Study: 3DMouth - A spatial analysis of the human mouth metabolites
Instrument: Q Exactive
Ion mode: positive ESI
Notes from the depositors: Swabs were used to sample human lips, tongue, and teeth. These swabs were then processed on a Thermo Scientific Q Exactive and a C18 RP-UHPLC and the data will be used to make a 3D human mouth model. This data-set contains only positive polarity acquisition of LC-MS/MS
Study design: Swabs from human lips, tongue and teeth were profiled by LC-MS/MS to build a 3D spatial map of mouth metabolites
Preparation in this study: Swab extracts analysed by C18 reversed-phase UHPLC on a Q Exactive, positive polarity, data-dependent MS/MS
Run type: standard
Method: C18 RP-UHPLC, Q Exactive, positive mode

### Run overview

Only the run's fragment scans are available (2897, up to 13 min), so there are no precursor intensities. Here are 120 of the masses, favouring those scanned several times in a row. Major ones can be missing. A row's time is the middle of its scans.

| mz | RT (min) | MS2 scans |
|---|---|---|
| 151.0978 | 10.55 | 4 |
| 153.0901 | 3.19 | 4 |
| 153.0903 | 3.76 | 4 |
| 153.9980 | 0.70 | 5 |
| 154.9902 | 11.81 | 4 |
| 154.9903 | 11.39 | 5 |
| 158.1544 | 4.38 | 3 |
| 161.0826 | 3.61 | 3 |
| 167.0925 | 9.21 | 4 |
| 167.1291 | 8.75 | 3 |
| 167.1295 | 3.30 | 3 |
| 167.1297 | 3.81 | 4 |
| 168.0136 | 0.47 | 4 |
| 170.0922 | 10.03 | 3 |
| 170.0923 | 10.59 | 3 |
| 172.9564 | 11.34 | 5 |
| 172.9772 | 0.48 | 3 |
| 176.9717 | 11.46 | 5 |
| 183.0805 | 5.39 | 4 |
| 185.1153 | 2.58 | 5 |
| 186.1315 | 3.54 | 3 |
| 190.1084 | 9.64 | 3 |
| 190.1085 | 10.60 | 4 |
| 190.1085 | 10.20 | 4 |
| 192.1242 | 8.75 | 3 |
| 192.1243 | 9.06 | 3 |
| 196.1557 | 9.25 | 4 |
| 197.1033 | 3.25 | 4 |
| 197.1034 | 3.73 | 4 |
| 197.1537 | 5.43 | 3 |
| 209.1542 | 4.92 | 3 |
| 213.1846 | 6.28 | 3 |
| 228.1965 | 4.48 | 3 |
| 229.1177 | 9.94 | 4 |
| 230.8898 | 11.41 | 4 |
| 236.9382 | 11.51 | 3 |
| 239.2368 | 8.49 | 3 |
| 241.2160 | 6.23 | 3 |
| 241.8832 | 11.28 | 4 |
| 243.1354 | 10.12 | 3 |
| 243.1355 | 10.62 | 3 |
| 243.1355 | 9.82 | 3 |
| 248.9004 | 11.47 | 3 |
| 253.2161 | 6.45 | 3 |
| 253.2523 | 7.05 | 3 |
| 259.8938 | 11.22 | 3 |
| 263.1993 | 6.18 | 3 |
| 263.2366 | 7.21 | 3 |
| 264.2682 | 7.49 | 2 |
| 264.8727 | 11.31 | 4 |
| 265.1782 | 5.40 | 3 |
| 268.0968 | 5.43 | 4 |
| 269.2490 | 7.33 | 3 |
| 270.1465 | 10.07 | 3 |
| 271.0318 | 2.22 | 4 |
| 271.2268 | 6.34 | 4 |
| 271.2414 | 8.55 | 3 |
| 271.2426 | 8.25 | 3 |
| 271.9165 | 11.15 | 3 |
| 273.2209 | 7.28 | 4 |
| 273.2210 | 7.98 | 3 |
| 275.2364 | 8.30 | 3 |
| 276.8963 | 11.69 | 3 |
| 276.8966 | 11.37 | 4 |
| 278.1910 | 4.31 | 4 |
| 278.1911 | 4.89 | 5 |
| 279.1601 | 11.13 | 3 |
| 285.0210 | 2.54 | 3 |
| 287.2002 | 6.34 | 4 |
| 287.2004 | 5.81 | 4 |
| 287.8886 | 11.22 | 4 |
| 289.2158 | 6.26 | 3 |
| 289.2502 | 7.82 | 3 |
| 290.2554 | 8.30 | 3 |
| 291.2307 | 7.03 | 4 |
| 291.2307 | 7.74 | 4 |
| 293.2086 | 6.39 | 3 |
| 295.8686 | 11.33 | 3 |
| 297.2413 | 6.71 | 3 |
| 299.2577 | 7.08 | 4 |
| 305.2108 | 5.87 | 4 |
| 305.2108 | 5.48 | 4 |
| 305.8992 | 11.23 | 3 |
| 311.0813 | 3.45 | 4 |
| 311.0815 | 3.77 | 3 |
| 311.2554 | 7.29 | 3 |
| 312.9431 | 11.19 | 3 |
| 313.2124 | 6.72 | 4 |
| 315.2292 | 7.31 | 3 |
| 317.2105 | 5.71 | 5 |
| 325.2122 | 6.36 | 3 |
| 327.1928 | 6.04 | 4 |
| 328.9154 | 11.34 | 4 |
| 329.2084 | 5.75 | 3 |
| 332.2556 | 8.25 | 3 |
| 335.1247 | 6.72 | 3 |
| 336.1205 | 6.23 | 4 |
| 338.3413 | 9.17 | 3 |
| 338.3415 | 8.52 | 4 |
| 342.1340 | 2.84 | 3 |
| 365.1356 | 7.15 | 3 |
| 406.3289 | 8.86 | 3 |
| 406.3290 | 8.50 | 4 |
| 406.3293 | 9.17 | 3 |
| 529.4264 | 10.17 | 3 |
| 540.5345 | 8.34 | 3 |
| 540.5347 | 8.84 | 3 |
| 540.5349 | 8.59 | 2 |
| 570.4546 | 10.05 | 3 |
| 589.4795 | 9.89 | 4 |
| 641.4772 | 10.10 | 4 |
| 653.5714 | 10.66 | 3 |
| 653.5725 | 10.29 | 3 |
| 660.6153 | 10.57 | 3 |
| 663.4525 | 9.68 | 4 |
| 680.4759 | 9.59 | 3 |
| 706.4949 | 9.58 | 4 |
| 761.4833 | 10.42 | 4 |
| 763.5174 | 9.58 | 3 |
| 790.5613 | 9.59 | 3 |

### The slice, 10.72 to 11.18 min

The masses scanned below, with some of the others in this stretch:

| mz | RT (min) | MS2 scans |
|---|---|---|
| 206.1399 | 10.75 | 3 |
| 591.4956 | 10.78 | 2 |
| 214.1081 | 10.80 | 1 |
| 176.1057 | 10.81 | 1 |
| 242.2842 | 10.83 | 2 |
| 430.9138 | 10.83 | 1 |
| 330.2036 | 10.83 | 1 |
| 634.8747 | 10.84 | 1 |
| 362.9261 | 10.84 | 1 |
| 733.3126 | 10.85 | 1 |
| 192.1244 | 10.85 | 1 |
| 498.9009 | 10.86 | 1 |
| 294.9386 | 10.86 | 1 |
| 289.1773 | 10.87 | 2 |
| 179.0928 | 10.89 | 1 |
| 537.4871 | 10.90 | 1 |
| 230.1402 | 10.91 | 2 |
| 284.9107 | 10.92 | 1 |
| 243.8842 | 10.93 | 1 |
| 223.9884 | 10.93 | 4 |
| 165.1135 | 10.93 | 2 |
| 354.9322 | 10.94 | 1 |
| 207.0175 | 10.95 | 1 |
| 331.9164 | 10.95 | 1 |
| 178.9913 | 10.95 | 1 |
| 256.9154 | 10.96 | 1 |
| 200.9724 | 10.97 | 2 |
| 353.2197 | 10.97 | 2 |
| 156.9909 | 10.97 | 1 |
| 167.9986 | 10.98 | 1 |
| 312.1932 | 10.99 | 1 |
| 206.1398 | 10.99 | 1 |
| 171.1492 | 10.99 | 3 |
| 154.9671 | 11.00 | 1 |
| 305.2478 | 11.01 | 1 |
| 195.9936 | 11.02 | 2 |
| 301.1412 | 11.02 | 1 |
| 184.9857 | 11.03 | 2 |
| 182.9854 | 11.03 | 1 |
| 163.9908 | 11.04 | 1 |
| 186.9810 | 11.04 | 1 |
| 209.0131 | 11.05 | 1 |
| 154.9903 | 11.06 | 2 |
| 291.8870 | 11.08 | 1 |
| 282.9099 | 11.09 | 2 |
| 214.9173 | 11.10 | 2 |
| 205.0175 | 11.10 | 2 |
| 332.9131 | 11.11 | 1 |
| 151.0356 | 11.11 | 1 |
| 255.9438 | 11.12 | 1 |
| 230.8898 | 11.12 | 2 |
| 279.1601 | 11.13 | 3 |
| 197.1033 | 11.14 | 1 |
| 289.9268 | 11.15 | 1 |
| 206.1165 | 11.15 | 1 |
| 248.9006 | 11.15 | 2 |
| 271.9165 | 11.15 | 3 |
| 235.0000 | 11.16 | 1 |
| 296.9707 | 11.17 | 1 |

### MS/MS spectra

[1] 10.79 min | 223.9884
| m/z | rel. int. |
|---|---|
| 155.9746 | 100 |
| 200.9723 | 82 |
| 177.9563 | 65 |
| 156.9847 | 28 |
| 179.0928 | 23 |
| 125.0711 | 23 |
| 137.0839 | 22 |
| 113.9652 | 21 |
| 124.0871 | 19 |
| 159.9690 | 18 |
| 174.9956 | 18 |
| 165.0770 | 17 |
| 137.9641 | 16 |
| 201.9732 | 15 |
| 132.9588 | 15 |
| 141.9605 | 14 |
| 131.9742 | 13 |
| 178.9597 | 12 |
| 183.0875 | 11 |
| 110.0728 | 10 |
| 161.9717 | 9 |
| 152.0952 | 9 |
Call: Reads as inorganic or metal-containing ion. Confidence 0.80.

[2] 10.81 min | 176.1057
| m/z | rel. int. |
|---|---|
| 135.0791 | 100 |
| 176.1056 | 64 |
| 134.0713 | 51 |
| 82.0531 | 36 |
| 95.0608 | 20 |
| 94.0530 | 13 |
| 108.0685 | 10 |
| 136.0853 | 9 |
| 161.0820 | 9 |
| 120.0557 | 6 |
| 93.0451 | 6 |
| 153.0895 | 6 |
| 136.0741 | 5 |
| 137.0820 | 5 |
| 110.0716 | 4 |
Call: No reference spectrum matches. No formula scored well. By mass alone: 134.0713 C7H8N3+, 120.0557 C6H6N3+.

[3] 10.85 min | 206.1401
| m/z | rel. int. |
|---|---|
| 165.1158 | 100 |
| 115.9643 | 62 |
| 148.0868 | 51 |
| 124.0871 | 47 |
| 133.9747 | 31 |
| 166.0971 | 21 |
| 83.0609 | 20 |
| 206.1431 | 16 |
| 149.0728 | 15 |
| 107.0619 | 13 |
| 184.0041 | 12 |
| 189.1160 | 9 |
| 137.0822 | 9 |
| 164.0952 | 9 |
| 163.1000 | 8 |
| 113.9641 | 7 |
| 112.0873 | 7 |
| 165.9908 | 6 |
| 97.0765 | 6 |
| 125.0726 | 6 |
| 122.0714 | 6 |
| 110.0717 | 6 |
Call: Ion formula C10H16N5+; adduct and structure open. A better scan would help confirm this. Some main peaks are unassigned, so the spectrum may be mixed.

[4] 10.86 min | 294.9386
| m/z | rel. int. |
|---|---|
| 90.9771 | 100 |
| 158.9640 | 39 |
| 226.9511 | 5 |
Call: Reads as salt cluster ion. Confidence 0.80.

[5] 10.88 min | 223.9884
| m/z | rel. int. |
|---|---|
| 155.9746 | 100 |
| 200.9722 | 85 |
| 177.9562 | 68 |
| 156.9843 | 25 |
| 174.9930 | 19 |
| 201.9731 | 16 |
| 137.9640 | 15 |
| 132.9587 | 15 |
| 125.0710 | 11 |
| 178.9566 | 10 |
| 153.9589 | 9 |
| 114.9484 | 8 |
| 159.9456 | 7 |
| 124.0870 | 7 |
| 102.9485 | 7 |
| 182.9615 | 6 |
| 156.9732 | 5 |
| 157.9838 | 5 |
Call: Reads as inorganic or metal-containing ion. Confidence 0.80.

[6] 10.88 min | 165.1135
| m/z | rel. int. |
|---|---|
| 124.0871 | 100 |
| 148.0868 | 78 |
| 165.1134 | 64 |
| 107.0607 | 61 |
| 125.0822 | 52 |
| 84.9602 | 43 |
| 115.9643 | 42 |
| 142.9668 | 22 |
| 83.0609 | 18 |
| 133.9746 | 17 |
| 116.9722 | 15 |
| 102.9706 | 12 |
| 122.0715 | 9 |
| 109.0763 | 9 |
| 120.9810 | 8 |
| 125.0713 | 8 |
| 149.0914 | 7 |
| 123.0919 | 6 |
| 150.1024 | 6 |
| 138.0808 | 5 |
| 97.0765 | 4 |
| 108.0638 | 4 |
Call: Ion formula C8H13N4+; adduct and structure open. Confidence 0.99.
Peaks: 165.1134: C8H13N4+ precursor | 148.0868: C8H10N3+ loss of NH3 | 125.0822: C5H9N4+ loss of C3H4 | 124.0871: C6H10N3+ loss of C2H3N | 123.0919: C7H11N2+ loss of CH2N2 | 122.0715: C6H8N3+ loss of C2H5N | 109.0763: C6H9N2+ loss of C2H4N2 | 107.0607: C6H7N2+ loss of C2H6N2 | 97.0765: C5H9N2+ loss of C3H4N2 | 83.0609: C4H7N2+ loss of C4H6N2

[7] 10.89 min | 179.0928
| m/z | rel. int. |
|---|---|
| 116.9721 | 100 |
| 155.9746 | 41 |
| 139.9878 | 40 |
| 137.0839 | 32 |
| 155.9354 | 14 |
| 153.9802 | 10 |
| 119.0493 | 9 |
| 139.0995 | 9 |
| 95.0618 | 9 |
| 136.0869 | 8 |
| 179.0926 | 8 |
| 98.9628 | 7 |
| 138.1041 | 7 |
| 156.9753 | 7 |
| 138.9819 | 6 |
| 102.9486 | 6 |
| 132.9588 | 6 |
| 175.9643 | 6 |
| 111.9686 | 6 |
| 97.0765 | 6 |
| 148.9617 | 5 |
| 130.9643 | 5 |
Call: Ion formula C8H11N4O+; adduct and structure open. A better scan would help confirm this. Some main peaks are unassigned, so the spectrum may be mixed.

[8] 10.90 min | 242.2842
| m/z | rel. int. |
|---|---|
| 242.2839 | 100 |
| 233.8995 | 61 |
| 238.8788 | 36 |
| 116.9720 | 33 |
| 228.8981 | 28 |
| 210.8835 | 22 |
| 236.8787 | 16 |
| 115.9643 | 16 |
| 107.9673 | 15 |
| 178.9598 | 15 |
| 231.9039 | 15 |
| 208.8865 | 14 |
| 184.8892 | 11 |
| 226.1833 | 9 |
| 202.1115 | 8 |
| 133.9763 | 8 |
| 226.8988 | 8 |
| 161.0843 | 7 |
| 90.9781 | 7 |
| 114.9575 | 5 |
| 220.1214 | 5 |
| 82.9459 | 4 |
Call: Best ion formula, uncertain: C16H36N+. A better scan would help confirm this. Some main peaks are unassigned, so the spectrum may be mixed.

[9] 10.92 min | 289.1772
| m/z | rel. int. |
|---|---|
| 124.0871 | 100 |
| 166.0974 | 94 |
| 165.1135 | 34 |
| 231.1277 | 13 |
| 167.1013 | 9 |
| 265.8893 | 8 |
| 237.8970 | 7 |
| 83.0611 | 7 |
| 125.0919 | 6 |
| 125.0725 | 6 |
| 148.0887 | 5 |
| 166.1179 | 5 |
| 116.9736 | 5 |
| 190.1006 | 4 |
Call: Likely formula C14H20N6O ([M+H]+, ion C14H21N6O+). A better scan would help confirm this. Confidence 0.87.
Peaks: 166.0974: C8H12N3O+ | 165.1135: C8H13N4+ | 124.0871: C6H10N3+ | 83.0611: C4H7N2+

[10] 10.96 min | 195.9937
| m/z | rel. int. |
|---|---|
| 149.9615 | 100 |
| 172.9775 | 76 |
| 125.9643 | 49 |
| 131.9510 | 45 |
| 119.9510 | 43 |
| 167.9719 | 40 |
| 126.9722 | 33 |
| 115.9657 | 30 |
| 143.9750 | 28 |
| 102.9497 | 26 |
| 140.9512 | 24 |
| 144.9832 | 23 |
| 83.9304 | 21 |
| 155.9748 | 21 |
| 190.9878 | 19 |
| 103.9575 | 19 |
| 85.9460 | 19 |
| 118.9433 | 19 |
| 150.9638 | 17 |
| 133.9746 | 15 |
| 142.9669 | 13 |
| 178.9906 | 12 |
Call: Reads as inorganic or metal-containing ion. Confidence 0.80.

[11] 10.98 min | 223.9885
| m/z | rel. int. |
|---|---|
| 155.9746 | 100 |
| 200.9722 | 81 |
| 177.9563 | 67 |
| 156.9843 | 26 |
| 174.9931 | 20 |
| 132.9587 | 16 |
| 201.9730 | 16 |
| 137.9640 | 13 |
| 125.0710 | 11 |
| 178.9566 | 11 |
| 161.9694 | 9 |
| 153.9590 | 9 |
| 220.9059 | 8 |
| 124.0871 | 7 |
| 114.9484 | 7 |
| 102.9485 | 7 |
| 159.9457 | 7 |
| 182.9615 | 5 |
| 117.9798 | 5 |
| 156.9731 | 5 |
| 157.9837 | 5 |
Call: Reads as inorganic or metal-containing ion. Confidence 0.80.

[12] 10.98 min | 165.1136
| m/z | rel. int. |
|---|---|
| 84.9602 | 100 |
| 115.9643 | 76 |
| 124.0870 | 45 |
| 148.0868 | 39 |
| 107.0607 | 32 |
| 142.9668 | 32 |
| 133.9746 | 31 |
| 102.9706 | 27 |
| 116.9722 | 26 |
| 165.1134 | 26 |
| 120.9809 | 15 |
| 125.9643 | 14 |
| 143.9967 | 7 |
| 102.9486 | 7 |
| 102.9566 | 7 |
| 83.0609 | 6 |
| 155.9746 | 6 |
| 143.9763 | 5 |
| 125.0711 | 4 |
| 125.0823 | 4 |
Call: Best ion formula, uncertain: C8H13N4+. Some main peaks are unassigned, so the spectrum may be mixed.

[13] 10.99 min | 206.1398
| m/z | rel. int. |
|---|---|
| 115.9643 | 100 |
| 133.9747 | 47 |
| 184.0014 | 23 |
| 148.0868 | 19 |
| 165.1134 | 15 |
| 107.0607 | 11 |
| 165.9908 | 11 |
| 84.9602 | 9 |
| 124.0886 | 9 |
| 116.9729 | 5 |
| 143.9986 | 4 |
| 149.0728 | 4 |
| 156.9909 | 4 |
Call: Ion formula C10H16N5+; adduct and structure open. A better scan would help confirm this. Some main peaks are unassigned, so the spectrum may be mixed.

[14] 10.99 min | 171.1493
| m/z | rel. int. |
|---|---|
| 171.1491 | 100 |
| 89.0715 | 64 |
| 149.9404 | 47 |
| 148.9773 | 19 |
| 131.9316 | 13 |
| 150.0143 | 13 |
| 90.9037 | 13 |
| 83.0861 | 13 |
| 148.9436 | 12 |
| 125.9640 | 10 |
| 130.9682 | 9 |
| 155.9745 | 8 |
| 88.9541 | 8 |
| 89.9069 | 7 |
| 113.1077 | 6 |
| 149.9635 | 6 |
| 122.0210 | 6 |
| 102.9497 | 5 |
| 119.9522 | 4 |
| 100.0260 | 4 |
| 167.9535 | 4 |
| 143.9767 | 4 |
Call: Likely formula C9H18N2O ([M+H]+, ion C9H19N2O+).

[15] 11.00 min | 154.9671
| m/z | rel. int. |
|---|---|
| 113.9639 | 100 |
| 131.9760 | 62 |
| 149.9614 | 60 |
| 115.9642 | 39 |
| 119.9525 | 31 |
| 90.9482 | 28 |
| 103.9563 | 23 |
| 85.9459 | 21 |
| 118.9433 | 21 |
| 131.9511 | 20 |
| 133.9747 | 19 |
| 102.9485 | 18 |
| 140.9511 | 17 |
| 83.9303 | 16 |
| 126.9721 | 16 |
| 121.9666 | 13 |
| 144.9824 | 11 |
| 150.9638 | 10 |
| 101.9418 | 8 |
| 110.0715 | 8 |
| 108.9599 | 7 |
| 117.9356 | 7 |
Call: Reads as inorganic or metal-containing ion. Confidence 0.80.

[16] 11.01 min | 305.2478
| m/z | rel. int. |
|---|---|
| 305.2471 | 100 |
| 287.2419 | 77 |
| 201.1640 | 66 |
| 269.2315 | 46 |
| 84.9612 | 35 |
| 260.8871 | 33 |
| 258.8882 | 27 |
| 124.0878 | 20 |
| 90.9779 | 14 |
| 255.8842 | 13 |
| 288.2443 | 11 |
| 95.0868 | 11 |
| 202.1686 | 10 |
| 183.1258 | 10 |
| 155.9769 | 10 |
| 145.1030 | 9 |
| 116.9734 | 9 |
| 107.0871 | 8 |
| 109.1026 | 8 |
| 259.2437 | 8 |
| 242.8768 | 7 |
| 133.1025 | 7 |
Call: Ion formula C20H33O2+; adduct and structure open. Some main peaks are unassigned, so the spectrum may be mixed.

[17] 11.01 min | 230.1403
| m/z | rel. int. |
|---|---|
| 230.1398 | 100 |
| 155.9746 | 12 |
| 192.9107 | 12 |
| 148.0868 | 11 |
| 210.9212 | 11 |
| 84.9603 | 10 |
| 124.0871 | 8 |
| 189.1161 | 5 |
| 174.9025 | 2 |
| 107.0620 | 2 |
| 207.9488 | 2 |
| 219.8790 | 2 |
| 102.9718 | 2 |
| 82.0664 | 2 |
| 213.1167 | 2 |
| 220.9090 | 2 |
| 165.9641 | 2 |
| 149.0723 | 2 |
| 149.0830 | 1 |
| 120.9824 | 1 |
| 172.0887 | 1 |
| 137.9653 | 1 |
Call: Best ion formula, uncertain: C12H16N5+.

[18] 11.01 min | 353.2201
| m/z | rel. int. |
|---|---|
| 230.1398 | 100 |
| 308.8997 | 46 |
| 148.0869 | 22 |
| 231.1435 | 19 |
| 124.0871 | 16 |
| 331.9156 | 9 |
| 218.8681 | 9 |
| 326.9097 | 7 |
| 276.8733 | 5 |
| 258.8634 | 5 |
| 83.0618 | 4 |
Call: Probably not a sample metabolite as such: magnesium adduct ion, MgC13H35N3O4S+. Confidence 0.71.

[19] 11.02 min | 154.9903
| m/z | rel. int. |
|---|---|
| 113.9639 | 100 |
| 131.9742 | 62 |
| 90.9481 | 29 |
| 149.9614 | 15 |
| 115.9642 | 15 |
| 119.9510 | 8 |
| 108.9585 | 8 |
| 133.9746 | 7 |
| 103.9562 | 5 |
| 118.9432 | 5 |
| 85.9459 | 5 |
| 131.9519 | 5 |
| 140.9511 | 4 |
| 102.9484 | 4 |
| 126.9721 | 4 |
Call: Reads as inorganic or metal-containing ion. Confidence 0.80.

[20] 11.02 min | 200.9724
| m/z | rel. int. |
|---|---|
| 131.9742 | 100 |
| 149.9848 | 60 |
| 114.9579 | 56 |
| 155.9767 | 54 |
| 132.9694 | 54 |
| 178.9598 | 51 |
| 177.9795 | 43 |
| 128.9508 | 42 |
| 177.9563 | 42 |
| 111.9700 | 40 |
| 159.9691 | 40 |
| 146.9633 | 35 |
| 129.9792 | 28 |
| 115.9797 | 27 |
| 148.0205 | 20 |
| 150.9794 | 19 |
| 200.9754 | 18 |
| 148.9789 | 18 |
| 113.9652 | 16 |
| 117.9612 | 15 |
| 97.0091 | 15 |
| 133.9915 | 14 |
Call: Reads as inorganic or metal-containing ion. Confidence 0.80.

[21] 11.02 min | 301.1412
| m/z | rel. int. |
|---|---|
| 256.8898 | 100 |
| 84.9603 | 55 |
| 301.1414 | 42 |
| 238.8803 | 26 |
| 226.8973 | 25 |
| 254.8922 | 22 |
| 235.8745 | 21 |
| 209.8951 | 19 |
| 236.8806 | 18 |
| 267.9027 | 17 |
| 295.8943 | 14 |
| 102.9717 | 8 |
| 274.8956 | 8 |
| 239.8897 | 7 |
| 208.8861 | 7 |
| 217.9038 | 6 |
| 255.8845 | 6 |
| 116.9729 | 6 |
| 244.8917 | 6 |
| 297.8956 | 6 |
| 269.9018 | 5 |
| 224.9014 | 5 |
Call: Ion formula C16H22NaO4+; adduct and structure open. This ion alone may not settle the call. Some main peaks are unassigned, so the spectrum may be mixed.

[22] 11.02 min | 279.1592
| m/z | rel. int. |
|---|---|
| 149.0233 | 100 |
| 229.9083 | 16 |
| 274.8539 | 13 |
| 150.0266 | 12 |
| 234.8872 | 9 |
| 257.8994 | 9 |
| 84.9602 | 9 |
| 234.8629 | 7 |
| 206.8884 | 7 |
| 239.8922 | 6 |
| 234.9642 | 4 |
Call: Likely formula C16H22O4 ([M+H]+, ion C16H23O4+). Confidence 0.82. Likely class: Benzene and substituted derivatives.
Ranked candidates for C16H22O4 [M+H]+: Dibutyl phthalate, CCCCOC(=O)c1ccccc1C(=O)OCCCC (0.07) | Diisobutyl phthalate, CC(C)COC(=O)c1ccccc1C(=O)OCC(C)C (0.06) | Octyl hydrogen phthalate, CCCCCCCCOC(=O)c1ccccc1C(=O)O (0.03) | something else (0.84)
Peaks: 149.0233: C8H5O3+

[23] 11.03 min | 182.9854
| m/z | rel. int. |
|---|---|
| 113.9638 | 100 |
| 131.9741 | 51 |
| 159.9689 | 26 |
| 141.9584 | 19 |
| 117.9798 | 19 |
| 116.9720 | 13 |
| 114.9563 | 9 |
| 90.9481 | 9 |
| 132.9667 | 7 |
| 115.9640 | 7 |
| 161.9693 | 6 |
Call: Reads as inorganic or metal-containing ion. Confidence 0.80.

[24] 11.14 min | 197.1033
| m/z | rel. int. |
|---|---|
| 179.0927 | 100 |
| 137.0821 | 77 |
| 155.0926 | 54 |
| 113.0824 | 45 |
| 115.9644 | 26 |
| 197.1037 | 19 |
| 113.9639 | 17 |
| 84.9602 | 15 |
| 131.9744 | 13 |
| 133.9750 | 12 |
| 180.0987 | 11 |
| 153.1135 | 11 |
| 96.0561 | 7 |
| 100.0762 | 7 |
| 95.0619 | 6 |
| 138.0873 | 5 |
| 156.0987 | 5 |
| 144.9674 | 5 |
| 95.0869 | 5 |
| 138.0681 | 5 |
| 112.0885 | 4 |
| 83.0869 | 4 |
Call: Likely formula C8H12N4O2 ([M+H]+, ion C8H13N4O2+). Confidence 0.92.
Peaks: 197.1037: C8H13N4O2+ precursor | 179.0927: C8H11N4O+ loss of H2O | 155.0926: C6H11N4O+ loss of C2H2O | 153.1135: C7H13N4+ loss of CO2 | 137.0821: C6H9N4+ loss of C2H4O2 | 113.0824: C4H9N4+ loss of C4H4O2 | 100.0762: C5H10NO+ loss of C3H3N3O | 96.0561: C4H6N3+

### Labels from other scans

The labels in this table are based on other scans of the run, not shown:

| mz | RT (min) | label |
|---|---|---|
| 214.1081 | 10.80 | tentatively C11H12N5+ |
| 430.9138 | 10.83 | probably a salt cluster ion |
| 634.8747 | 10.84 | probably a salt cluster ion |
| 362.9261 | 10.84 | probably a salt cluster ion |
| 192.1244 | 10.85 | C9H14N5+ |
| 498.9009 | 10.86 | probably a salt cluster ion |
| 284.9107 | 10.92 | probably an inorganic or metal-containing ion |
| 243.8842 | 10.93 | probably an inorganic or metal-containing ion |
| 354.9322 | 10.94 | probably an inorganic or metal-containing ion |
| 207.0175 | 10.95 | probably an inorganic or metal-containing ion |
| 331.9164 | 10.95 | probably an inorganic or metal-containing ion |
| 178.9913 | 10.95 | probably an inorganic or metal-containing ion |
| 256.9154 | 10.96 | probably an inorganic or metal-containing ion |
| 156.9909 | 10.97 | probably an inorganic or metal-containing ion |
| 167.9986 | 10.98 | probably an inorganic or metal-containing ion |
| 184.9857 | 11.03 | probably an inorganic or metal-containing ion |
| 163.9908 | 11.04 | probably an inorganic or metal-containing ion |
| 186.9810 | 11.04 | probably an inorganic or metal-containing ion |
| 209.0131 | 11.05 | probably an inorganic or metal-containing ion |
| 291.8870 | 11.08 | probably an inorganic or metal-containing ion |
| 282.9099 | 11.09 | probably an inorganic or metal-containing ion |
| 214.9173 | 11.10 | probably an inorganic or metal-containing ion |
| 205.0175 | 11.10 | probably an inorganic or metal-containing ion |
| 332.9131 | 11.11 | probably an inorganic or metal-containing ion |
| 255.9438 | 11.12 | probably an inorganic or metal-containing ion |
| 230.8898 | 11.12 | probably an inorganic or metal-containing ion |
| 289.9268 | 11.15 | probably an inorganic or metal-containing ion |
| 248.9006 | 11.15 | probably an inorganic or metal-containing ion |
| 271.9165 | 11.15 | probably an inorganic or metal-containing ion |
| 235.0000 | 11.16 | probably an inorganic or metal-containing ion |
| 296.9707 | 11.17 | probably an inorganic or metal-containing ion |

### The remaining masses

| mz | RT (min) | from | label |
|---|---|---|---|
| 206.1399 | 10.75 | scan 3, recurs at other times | probably C10H16N5+ (the spectrum may be mixed) (perhaps background, or a peak's tail) |
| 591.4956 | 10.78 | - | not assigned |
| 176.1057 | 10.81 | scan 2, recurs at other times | not assigned (perhaps background, or a peak's tail) |
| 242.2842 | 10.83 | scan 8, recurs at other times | tentatively C16H36N+ (the spectrum may be mixed) (perhaps background, or a peak's tail) |
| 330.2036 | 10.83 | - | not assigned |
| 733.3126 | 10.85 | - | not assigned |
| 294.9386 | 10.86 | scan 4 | probably a salt cluster ion |
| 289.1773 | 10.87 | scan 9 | probably C14H20N6O [M+H]+ |
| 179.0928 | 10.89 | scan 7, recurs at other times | probably C8H11N4O+ (the spectrum may be mixed) (perhaps background, or a peak's tail) |
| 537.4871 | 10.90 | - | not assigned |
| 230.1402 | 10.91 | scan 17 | tentatively C12H16N5+ |
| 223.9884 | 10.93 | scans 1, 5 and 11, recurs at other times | probably an inorganic or metal-containing ion (perhaps background, or a peak's tail) |
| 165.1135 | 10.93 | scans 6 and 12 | C8H13N4+ |
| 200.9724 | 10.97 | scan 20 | probably an inorganic or metal-containing ion |
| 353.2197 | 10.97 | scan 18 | probably a magnesium adduct ion |
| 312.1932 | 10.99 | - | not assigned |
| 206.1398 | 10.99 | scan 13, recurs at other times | probably C10H16N5+ (the spectrum may be mixed) (perhaps background, or a peak's tail) |
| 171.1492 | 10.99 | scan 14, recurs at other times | probably C9H18N2O [M+H]+ (perhaps background, or a peak's tail) |
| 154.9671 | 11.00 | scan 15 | probably an inorganic or metal-containing ion |
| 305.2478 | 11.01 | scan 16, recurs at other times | probably C20H33O2+ (the spectrum may be mixed) (perhaps background, or a peak's tail) |
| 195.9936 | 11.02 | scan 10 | probably an inorganic or metal-containing ion |
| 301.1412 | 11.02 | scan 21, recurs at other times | probably C16H22NaO4+ (the spectrum may be mixed) (perhaps background, or a peak's tail) |
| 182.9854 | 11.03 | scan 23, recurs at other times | probably an inorganic or metal-containing ion (perhaps background, or a peak's tail) |
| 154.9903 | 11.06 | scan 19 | probably an inorganic or metal-containing ion |
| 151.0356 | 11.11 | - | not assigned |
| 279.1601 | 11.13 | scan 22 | probably C16H22O4 [M+H]+ |
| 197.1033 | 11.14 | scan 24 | probably C8H12N4O2 [M+H]+ |
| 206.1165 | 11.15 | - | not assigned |